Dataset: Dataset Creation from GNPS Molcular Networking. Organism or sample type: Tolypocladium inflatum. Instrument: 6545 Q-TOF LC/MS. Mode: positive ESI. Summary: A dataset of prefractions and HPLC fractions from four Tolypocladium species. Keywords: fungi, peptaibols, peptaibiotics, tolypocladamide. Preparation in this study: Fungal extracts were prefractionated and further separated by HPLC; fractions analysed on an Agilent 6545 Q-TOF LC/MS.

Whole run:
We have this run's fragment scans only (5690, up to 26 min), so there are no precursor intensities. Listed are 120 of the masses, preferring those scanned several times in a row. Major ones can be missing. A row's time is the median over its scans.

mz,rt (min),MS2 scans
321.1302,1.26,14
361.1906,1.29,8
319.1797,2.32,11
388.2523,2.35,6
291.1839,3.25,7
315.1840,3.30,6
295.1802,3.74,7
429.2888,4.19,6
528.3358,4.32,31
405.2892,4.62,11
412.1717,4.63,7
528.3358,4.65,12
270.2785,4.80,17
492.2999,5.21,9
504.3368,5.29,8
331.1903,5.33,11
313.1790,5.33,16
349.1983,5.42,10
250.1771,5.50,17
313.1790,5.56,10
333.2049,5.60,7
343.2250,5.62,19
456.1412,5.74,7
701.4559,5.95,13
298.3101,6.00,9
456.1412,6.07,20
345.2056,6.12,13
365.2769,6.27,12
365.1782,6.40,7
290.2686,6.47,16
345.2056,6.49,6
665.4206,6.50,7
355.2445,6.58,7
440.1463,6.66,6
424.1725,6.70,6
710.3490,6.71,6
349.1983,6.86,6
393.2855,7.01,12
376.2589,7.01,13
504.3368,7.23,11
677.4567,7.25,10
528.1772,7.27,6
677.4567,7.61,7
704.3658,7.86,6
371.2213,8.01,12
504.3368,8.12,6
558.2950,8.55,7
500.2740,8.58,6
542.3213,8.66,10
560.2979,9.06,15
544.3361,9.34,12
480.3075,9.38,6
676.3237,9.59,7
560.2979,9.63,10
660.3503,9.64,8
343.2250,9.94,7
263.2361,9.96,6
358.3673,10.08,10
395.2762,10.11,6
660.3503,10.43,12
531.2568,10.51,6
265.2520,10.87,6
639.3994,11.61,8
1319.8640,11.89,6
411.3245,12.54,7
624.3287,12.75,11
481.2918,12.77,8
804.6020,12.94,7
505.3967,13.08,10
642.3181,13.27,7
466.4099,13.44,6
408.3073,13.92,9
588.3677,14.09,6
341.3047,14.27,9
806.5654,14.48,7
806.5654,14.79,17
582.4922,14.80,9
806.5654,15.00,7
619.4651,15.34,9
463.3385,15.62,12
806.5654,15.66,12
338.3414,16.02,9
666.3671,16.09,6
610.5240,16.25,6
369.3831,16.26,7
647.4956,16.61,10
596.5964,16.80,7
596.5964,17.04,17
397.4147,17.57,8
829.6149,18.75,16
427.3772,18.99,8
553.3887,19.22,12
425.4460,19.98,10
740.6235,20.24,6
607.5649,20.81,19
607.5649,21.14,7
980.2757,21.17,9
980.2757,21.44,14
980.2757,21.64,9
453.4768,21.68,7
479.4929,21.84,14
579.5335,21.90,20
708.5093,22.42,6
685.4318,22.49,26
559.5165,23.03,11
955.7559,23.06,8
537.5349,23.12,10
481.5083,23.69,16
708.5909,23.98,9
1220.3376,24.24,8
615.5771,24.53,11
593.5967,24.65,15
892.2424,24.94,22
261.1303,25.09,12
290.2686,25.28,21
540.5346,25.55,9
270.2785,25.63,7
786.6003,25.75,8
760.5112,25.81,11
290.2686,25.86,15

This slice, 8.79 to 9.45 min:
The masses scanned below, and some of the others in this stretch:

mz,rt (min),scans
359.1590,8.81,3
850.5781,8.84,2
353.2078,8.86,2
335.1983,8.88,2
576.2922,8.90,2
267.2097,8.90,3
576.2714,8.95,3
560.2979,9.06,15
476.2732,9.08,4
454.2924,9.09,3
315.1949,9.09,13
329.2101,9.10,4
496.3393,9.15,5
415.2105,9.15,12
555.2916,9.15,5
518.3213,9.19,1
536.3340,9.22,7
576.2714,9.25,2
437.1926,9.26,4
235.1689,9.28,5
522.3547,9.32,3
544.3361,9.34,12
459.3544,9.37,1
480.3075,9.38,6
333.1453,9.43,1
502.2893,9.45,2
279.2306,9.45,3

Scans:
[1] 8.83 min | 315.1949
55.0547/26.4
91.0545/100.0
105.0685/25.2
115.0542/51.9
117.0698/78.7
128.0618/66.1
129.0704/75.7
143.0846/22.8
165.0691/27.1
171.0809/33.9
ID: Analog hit: 7a hydroxy dhea | CC12CCC3C(C(O)C=C4CC(O)CCC43C)C1CCC2=O | [M+H-H2O]+ | delta +27.9949 | +CO. Ion formula C20H27O3+. The scaffold is a hypothesis.
Fragment ions: 171.0809 C12H11O+ loss of C8H16O2; 129.0704 C10H9+ loss of C10H18O3; 128.0618 C10H8+•; 117.0698 C9H9+ loss of C11H18O3; 115.0542 C9H7+; 91.0545 C7H7+

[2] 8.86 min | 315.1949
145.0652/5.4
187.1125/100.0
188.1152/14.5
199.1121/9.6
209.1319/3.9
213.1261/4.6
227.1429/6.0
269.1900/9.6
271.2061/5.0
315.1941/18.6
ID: [M+H]+ of 1,4a-dimethyl-9-oxo-7-propan-2-yl-3,4,10,10a-tetrahydro-2H-phenanthrene-1-carboxylic acid (C20H26O3); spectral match. CC(C)c1ccc2c(c1)C(=O)CC1C(C)(C(=O)O)CCCC21C. Belongs to Lipids and lipid-like molecules > Prenol lipids.
Fragment ions: 315.1941 C20H27O3+ (precursor); 271.2061 C19H27O+ loss of CO2; 269.1900 C19H25O+ loss of CH2O2; 227.1429 C16H19O+ loss of C4H8O2; 199.1121 C14H15O+ loss of C6H12O2; 187.1125 C13H15O+ loss of C7H12O2; 145.0652 C10H9O+ loss of C10H18O2

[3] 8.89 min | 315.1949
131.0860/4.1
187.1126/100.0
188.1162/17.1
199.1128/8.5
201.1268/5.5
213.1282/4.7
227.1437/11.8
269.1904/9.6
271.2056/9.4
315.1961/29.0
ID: Level 3: C20H26O3 | [M+H]+ | 1,4a-dimethyl-9-oxo-7-propan-2-yl-3,4,10,10a-tetrahydro-2H-phenanthrene-1-carboxylic acid or isomer | CC(C)c1ccc2c(c1)C(=O)CC1C(C)(C(=O)O)CCCC21C. Belongs to Lipids and lipid-like molecules > Prenol lipids.
Fragment ions: 315.1961 C20H27O3+ (precursor); 271.2056 C19H27O+ loss of CO2; 269.1904 C19H25O+ loss of CH2O2; 227.1437 C16H19O+ loss of C4H8O2; 213.1282 C15H17O+ loss of C5H10O2; 199.1128 C14H15O+ loss of C6H12O2; 187.1126 C13H15O+ loss of C7H12O2; 131.0860 C10H11+ loss of C10H16O3

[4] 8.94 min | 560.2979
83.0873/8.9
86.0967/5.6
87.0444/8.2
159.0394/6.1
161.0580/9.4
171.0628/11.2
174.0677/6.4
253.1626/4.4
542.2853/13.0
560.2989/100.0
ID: Small ions: 87.0444 C4H7O2+, 86.0967 C5H12N+.

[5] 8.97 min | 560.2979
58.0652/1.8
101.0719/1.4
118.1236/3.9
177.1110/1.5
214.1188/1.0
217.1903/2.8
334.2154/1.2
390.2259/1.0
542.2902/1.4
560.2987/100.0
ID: Neutral losses: H2O to 542.2902. Small ions: 58.0652 C3H8N+.

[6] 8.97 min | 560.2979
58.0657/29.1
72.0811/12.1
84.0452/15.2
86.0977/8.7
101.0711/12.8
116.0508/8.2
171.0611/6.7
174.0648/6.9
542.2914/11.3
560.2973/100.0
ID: Neutral losses: H2O to 542.2914. Small ions: 101.0711 C4H9N2O+, 84.0452 C4H6NO+, 72.0811 C4H10N+, 58.0657 C3H8N+.

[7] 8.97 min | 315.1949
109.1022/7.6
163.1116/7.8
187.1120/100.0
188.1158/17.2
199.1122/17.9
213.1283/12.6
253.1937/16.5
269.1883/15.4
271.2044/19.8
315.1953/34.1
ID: C20H27O3+; most likely C20H26O3 as [M+H]+. No structure assigned. A better scan would help confirm this.
Fragment ions: 315.1953 C20H27O3+ (precursor); 213.1283 C15H17O+ loss of C5H10O2; 199.1122 C14H15O+ loss of C6H12O2; 187.1120 C13H15O+ loss of C7H12O2; 163.1116 C11H15O+ loss of C9H12O2; 109.1022 C8H13+
Candidates, with the chance of each: CC(C)c1ccc2c(c1)C(=O)CC1C(C)(C(=O)O)CCCC21C as [M+H]+ 0.22; CC(C)c1ccc2c(c1)C(=O)CC1C(C)(OC=O)CCCC21C as [M+H]+ 0.11; 12-Oxograndiflorenic acid, C=C1CC23CCC4C(C)(C(=O)O)CCCC4(C)C2=CC(=O)C1C3 as [M+H]+ 0.04; CC(C)c1ccc2c(c1)C(OO)CC1C(C)(C(=O)O)CCCC21C as [M+H-H2O]+ 0.03; none of these 0.60

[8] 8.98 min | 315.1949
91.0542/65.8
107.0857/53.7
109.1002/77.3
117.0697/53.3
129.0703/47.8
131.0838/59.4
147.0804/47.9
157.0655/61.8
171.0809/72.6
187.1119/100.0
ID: C20H27O3+; most likely C20H26O3 as [M+H]+. No structure assigned.
Fragment ions: 187.1119 C13H15O+ loss of C7H12O2; 171.0809 C12H11O+ loss of C8H16O2; 157.0655 C11H9O+ loss of C9H18O2; 147.0804 C10H11O+ loss of C10H16O2; 129.0703 C10H9+ loss of C10H18O3; 117.0697 C9H9+ loss of C11H18O3; 107.0857 C8H11+; 91.0542 C7H7+
Candidates for C20H26O3 [M+H]+, with the chance of each: CC(C)c1ccc2c(c1)C(=O)CC1C(C)(C(=O)O)CCCC21C 0.20; C=CCOc1ccc2c(c1)C1(C)CCCC(C)(C(=O)O)C1CC2 0.03; none of these 0.77

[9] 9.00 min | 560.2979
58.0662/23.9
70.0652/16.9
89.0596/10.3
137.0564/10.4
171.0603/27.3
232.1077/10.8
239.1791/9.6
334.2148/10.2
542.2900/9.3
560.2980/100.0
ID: Neutral losses: H2O to 542.2900. Small ions: 89.0596 C4H9O2+, 70.0652 C4H8N+.

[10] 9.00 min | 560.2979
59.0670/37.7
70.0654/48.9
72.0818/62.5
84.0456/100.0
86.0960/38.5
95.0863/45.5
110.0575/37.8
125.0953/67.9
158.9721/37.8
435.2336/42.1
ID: Small ions: 95.0863 C7H11+, 86.0960 C5H12N+, 70.0654 C4H8N+.

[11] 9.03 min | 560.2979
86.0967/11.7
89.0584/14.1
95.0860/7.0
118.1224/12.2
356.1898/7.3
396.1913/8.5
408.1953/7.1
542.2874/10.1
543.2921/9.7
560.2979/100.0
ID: Small ions: 118.1224 C6H16NO+, 95.0860 C7H11+, 86.0967 C5H12N+.

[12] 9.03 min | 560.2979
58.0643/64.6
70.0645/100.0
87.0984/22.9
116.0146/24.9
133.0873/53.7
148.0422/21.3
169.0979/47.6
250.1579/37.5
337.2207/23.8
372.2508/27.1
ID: Small ions: 169.0979 C8H13N2O2+.

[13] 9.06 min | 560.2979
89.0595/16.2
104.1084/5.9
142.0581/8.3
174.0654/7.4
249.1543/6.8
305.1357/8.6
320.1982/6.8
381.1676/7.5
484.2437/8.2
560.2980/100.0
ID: Small ions: 89.0595 C4H9O2+.

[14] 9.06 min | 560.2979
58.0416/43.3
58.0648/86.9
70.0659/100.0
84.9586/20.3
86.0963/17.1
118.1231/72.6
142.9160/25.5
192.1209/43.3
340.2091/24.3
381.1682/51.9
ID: Small ions: 118.1231 C6H16NO+, 86.0963 C5H12N+, 70.0659 C4H8N+, 58.0648 C3H8N+.

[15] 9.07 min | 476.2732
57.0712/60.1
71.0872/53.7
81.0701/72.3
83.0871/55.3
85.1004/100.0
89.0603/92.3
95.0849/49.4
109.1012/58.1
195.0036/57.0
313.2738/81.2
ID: Tentatively the lipid LPE 16:0 (C21H44NO7P, [M+Na]+).
Fragment ions: 313.2738 C19H37O3+ loss of C2H7NNaO4P; 195.0036 C3H9NaO6P+; 109.1012 C8H13+; 95.0849 C7H11+; 89.0603 C4H9O2+; 85.1004 C6H13+; 81.0701 C6H9+

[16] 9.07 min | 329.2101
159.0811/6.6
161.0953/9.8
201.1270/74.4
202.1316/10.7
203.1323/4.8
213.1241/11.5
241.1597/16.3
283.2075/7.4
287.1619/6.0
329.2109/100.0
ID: Ion formula C21H29O3+; adduct and structure open. A better scan would help confirm this.
Fragment ions: 329.2109 C21H29O3+ (precursor); 283.2075 C20H27O+ loss of CH2O2; 241.1597 C17H21O+ loss of C4H8O2; 201.1270 C14H17O+ loss of C7H12O2; 159.0811 C11H11O+ loss of C10H18O2

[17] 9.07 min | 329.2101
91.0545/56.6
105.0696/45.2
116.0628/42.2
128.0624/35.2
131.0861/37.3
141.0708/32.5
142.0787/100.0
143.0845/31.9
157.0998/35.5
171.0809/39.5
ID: Ion formula C21H29O3+; adduct and structure open.
Fragment ions: 171.0809 C12H11O+ loss of C9H18O2; 142.0787 C11H10+•; 141.0708 C11H9+ loss of C10H20O3; 131.0861 C10H11+ loss of C11H18O3; 128.0624 C10H8+•; 116.0628 C9H8+•; 105.0696 C8H9+; 91.0545 C7H7+

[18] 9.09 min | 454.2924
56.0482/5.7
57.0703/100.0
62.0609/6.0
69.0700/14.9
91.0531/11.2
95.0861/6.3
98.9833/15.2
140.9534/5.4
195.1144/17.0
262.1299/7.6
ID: Appears at about the same time as scan 15, and the two masses fit one molecule, C21H44NO7P, as [M+Na]+ there and [M+H]+ here. The ion is then C21H45NO7P+.
Fragment ions: 195.1144 C8H20O3P+; 95.0861 C7H11+; 69.0700 C5H9+; 62.0609 C2H8NO+; 57.0703 C4H9+

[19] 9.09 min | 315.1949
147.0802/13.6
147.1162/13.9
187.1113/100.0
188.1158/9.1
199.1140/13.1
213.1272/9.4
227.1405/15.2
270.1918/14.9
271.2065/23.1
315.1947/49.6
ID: Likely CC(C)c1ccc2c(c1)C(=O)CC1C(C)(C(=O)O)CCCC21C or a close isomer (C20H26O3, [M+H]+). Class: Prenol lipids.
Fragment ions: 315.1947 C20H27O3+ (precursor); 271.2065 C19H27O+ loss of CO2; 213.1272 C15H17O+ loss of C5H10O2; 187.1113 C13H15O+ loss of C7H12O2; 147.1162 C11H15+ loss of C9H12O3; 147.0802 C10H11O+ loss of C10H16O2
Candidates for C20H26O3 [M+H]+, with the chance of each: CC(C)c1ccc2c(c1)C(=O)CC1C(C)(C(=O)O)CCCC21C 0.43; none of these 0.57

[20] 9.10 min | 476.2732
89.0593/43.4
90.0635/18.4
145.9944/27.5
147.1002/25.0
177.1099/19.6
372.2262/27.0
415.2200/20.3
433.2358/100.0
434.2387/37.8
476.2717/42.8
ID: Ion formula C21H44NNaO7P+; adduct and structure open.

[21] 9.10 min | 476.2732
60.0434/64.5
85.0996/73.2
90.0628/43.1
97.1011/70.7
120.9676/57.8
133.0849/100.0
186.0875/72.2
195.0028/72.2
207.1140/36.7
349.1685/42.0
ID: Ion formula C21H44NNaO7P+; adduct and structure open. A better scan would help confirm this.

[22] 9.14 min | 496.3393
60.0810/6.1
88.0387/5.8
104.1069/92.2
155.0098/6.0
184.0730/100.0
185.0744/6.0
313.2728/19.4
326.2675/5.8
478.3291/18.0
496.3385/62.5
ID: Lipid: LPC 16:0 (C24H50NO7P, [M+H]+).
Fragment ions: 496.3385 C24H51NO7P+ (precursor); 478.3291 C24H49NO6P+ loss of H2O; 184.0730 C5H15NO4P+; 155.0098 C3H8O5P+; 104.1069 C5H14NO+; 88.0387 C3H6NO2+; 60.0810 C3H10N+

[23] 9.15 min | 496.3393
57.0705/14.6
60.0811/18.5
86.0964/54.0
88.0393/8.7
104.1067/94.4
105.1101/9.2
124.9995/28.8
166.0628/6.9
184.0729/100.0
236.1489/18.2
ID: lysophosphatidylcholine; LPC 16:0; C24H50NO7P; [M+H]+.
Fragment ions: 184.0729 C5H15NO4P+; 166.0628 C5H13NO3P+; 124.9995 C2H6O4P+; 104.1067 C5H14NO+; 88.0393 C3H6NO2+; 86.0964 C5H12N+; 60.0811 C3H10N+; 57.0705 C4H9+

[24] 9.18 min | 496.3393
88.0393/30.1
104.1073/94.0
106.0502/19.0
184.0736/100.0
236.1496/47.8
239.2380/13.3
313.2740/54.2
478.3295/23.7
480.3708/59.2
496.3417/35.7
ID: lysophosphatidylcholine; LPC 16:0; C24H50NO7P; [M+H]+.
Fragment ions: 496.3417 C24H51NO7P+ (precursor); 478.3295 C24H49NO6P+ loss of H2O; 313.2740 C19H37O3+ loss of C5H14NO4P; 239.2380 C16H31O+; 184.0736 C5H15NO4P+; 106.0502 C3H8NO3+; 104.1073 C5H14NO+; 88.0393 C3H6NO2+

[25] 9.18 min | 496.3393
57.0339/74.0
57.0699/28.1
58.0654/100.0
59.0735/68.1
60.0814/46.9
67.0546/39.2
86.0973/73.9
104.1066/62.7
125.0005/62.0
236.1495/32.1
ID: Ion formula C24H51NO7P+; adduct and structure open. Class: Glycerophospholipids.
Fragment ions: 125.0005 C2H6O4P+; 104.1066 C5H14NO+; 86.0973 C5H12N+; 67.0546 C5H7+; 60.0814 C3H10N+; 58.0654 C3H8N+; 57.0699 C4H9+; 57.0339 C3H5O+

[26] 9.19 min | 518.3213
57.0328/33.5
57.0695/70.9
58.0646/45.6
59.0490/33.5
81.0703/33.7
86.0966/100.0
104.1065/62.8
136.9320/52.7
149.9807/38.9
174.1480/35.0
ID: Elutes with scan 22, and the two masses fit one molecule, C24H50NO7P, as [M+H]+ there and [M+Na]+ here. Tentatively the lipid LPC 16:0 (C24H50NO7P, [M+Na]+). A better scan would help confirm this.
Fragment ions: 104.1065 C5H14NO+; 86.0966 C5H12N+; 81.0703 C6H9+; 59.0490 C3H7O+; 58.0646 C3H8N+; 57.0695 C4H9+; 57.0328 C3H5O+

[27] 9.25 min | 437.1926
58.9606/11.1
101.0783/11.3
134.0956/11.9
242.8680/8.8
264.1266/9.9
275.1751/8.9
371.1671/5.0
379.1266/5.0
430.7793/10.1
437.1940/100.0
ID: Ion formula C24H30NaO6+; adduct and structure open. This ion alone may not settle the call.

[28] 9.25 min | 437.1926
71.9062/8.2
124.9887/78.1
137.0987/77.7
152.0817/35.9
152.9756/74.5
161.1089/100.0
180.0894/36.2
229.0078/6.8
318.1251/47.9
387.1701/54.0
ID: Ion formula C24H30NaO6+; adduct and structure open. This ion alone may not settle the call. Some main peaks are unassigned, so the spectrum may be mixed.

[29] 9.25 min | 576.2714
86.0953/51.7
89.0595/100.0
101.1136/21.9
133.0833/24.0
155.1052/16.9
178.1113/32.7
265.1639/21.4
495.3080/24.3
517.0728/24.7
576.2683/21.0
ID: Small ions: 89.0595 C4H9O2+.

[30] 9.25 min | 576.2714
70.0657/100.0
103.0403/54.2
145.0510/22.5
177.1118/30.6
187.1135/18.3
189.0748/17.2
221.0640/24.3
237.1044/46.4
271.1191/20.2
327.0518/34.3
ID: Small ions: 145.0510 C7H5N4+, 70.0657 C4H8N+.

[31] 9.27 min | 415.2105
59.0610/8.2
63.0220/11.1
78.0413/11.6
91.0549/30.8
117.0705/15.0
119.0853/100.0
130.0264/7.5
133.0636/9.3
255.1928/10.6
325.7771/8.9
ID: Ion formula C24H31O6+; adduct and structure open.
Fragment ions: 119.0853 C9H11+; 117.0705 C9H9+; 91.0549 C7H7+
Candidates, with the chance of each: Schizandrin, COc1cc2c(c(OC)c1OC)-c1c(cc(OC)c(OC)c1OC)CC(C)(O)C(C)C2 as [M+H-H2O]+ 0.11; Dimethyldibenzylidene sorbitol, Cc1ccc(C2OC3COC(c4ccc(C)c(C)c4)OC3C(C(O)CO)O2)cc1C as [M+H]+ 0.09; CCc1ccc(C2OC3COC(c4ccc(CC)cc4)OC3C(C(O)CO)O2)cc1 as [M+H]+ 0.07; none of these 0.73

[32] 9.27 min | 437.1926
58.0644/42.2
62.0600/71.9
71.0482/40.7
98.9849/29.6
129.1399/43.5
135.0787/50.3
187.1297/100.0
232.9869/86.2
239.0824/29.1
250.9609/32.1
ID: Ion formula C24H30NaO6+; adduct and structure open. This ion alone may not settle the call. Some main peaks are unassigned, so the spectrum may be mixed.

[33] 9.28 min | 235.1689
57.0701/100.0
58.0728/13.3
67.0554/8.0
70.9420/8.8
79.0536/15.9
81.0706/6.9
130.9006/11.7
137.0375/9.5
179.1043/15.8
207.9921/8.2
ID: C15H23O2+; most likely C15H22O2 as [M+H]+. No structure assigned.
Fragment ions: 81.0706 C6H9+ loss of C9H14O2; 79.0536 C6H7+ loss of C9H16O2; 57.0701 C4H9+ loss of C11H14O2
Candidates for C15H22O2 [M+H]+, with the chance of each: 3,5-Ditert-butyl-4-hydroxybenzaldehyde, CC(C)(C)c1cc(C=O)cc(C(C)(C)C)c1O 0.17; 3,5-Di-tert-butylbenzoic acid, CC(C)(C)c1cc(C(=O)O)cc(C(C)(C)C)c1 0.05; 3,5-Di-tert-butylsalicylaldehyde, CC(C)(C)c1cc(C=O)c(O)c(C(C)(C)C)c1 0.03; none of these 0.75

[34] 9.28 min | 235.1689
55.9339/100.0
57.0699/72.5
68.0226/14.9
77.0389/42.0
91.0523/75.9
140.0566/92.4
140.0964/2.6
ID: Ion formula C15H23O2+; adduct and structure open. Some main peaks are unassigned, so the spectrum may be mixed.

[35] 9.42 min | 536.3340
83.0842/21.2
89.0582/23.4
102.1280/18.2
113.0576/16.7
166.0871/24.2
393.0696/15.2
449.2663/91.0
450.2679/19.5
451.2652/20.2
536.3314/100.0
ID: Small ions: 166.0871 C9H12NO2+, 102.1280 C6H16N+.

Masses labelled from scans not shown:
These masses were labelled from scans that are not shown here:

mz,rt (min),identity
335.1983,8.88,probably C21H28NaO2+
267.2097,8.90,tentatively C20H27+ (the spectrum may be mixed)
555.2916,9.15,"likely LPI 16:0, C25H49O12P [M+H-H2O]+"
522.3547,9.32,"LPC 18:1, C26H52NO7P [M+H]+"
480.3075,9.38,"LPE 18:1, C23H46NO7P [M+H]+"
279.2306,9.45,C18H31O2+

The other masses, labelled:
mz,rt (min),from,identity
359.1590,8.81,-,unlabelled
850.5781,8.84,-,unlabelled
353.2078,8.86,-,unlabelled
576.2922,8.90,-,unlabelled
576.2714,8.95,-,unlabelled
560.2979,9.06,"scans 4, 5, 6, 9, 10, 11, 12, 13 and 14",unlabelled
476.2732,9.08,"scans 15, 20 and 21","tentatively LPE 16:0, C21H44NO7P [M+Na]+"
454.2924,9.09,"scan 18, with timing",probably [M+H]+ of the molecule that gives 476.2732 (tentatively LPE 16:0)
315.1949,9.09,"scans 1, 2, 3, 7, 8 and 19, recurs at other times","putatively 1,4a-dimethyl-9-oxo-7-propan-2-yl-3,4,10,10a-tetrahydro-2H-phenanthrene-1-carboxylic acid, C20H26O3 [M+H]+ (perhaps background, or a peak's tail)"
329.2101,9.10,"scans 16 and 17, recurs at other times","probably C21H29O3+ (perhaps background, or a peak's tail)"
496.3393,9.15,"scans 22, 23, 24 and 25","LPC 16:0, C24H50NO7P [M+H]+"
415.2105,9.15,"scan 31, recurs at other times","C24H31O6+ (perhaps background, or a peak's tail)"
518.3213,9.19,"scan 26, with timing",probably [M+Na]+ of the molecule that gives 496.3393 (LPC 16:0)
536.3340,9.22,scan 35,unlabelled
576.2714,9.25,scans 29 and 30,unlabelled
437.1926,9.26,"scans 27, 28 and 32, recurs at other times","probably C24H30NaO6+ (perhaps background, or a peak's tail)"
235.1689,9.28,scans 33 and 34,probably C15H22O2 [M+H]+
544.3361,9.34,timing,probably [M+Na]+ of the molecule that gives 522.3547 (LPC 18:1)
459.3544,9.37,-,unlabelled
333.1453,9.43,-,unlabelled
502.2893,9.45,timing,probably [M+Na]+ of the molecule that gives 480.3075 (LPE 18:1)

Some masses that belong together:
- At 9.08 min, 2 masses probably come from one molecule, tentatively LPE 16:0 (C21H44NO7P): 476.2732 [M+Na]+ and 454.2924 [M+H]+.
- At 9.15 min, 2 masses probably come from one molecule, LPC 16:0 (C24H50NO7P): 496.3393 [M+H]+ and 518.3213 [M+Na]+.
- At 9.32 min, 2 masses probably come from one molecule, LPC 18:1 (C26H52NO7P): 522.3547 [M+H]+ and 544.3361 [M+Na]+.
- At 9.38 min, 2 masses probably come from one molecule, LPE 18:1 (C23H46NO7P): 480.3075 [M+H]+ and 502.2893 [M+Na]+.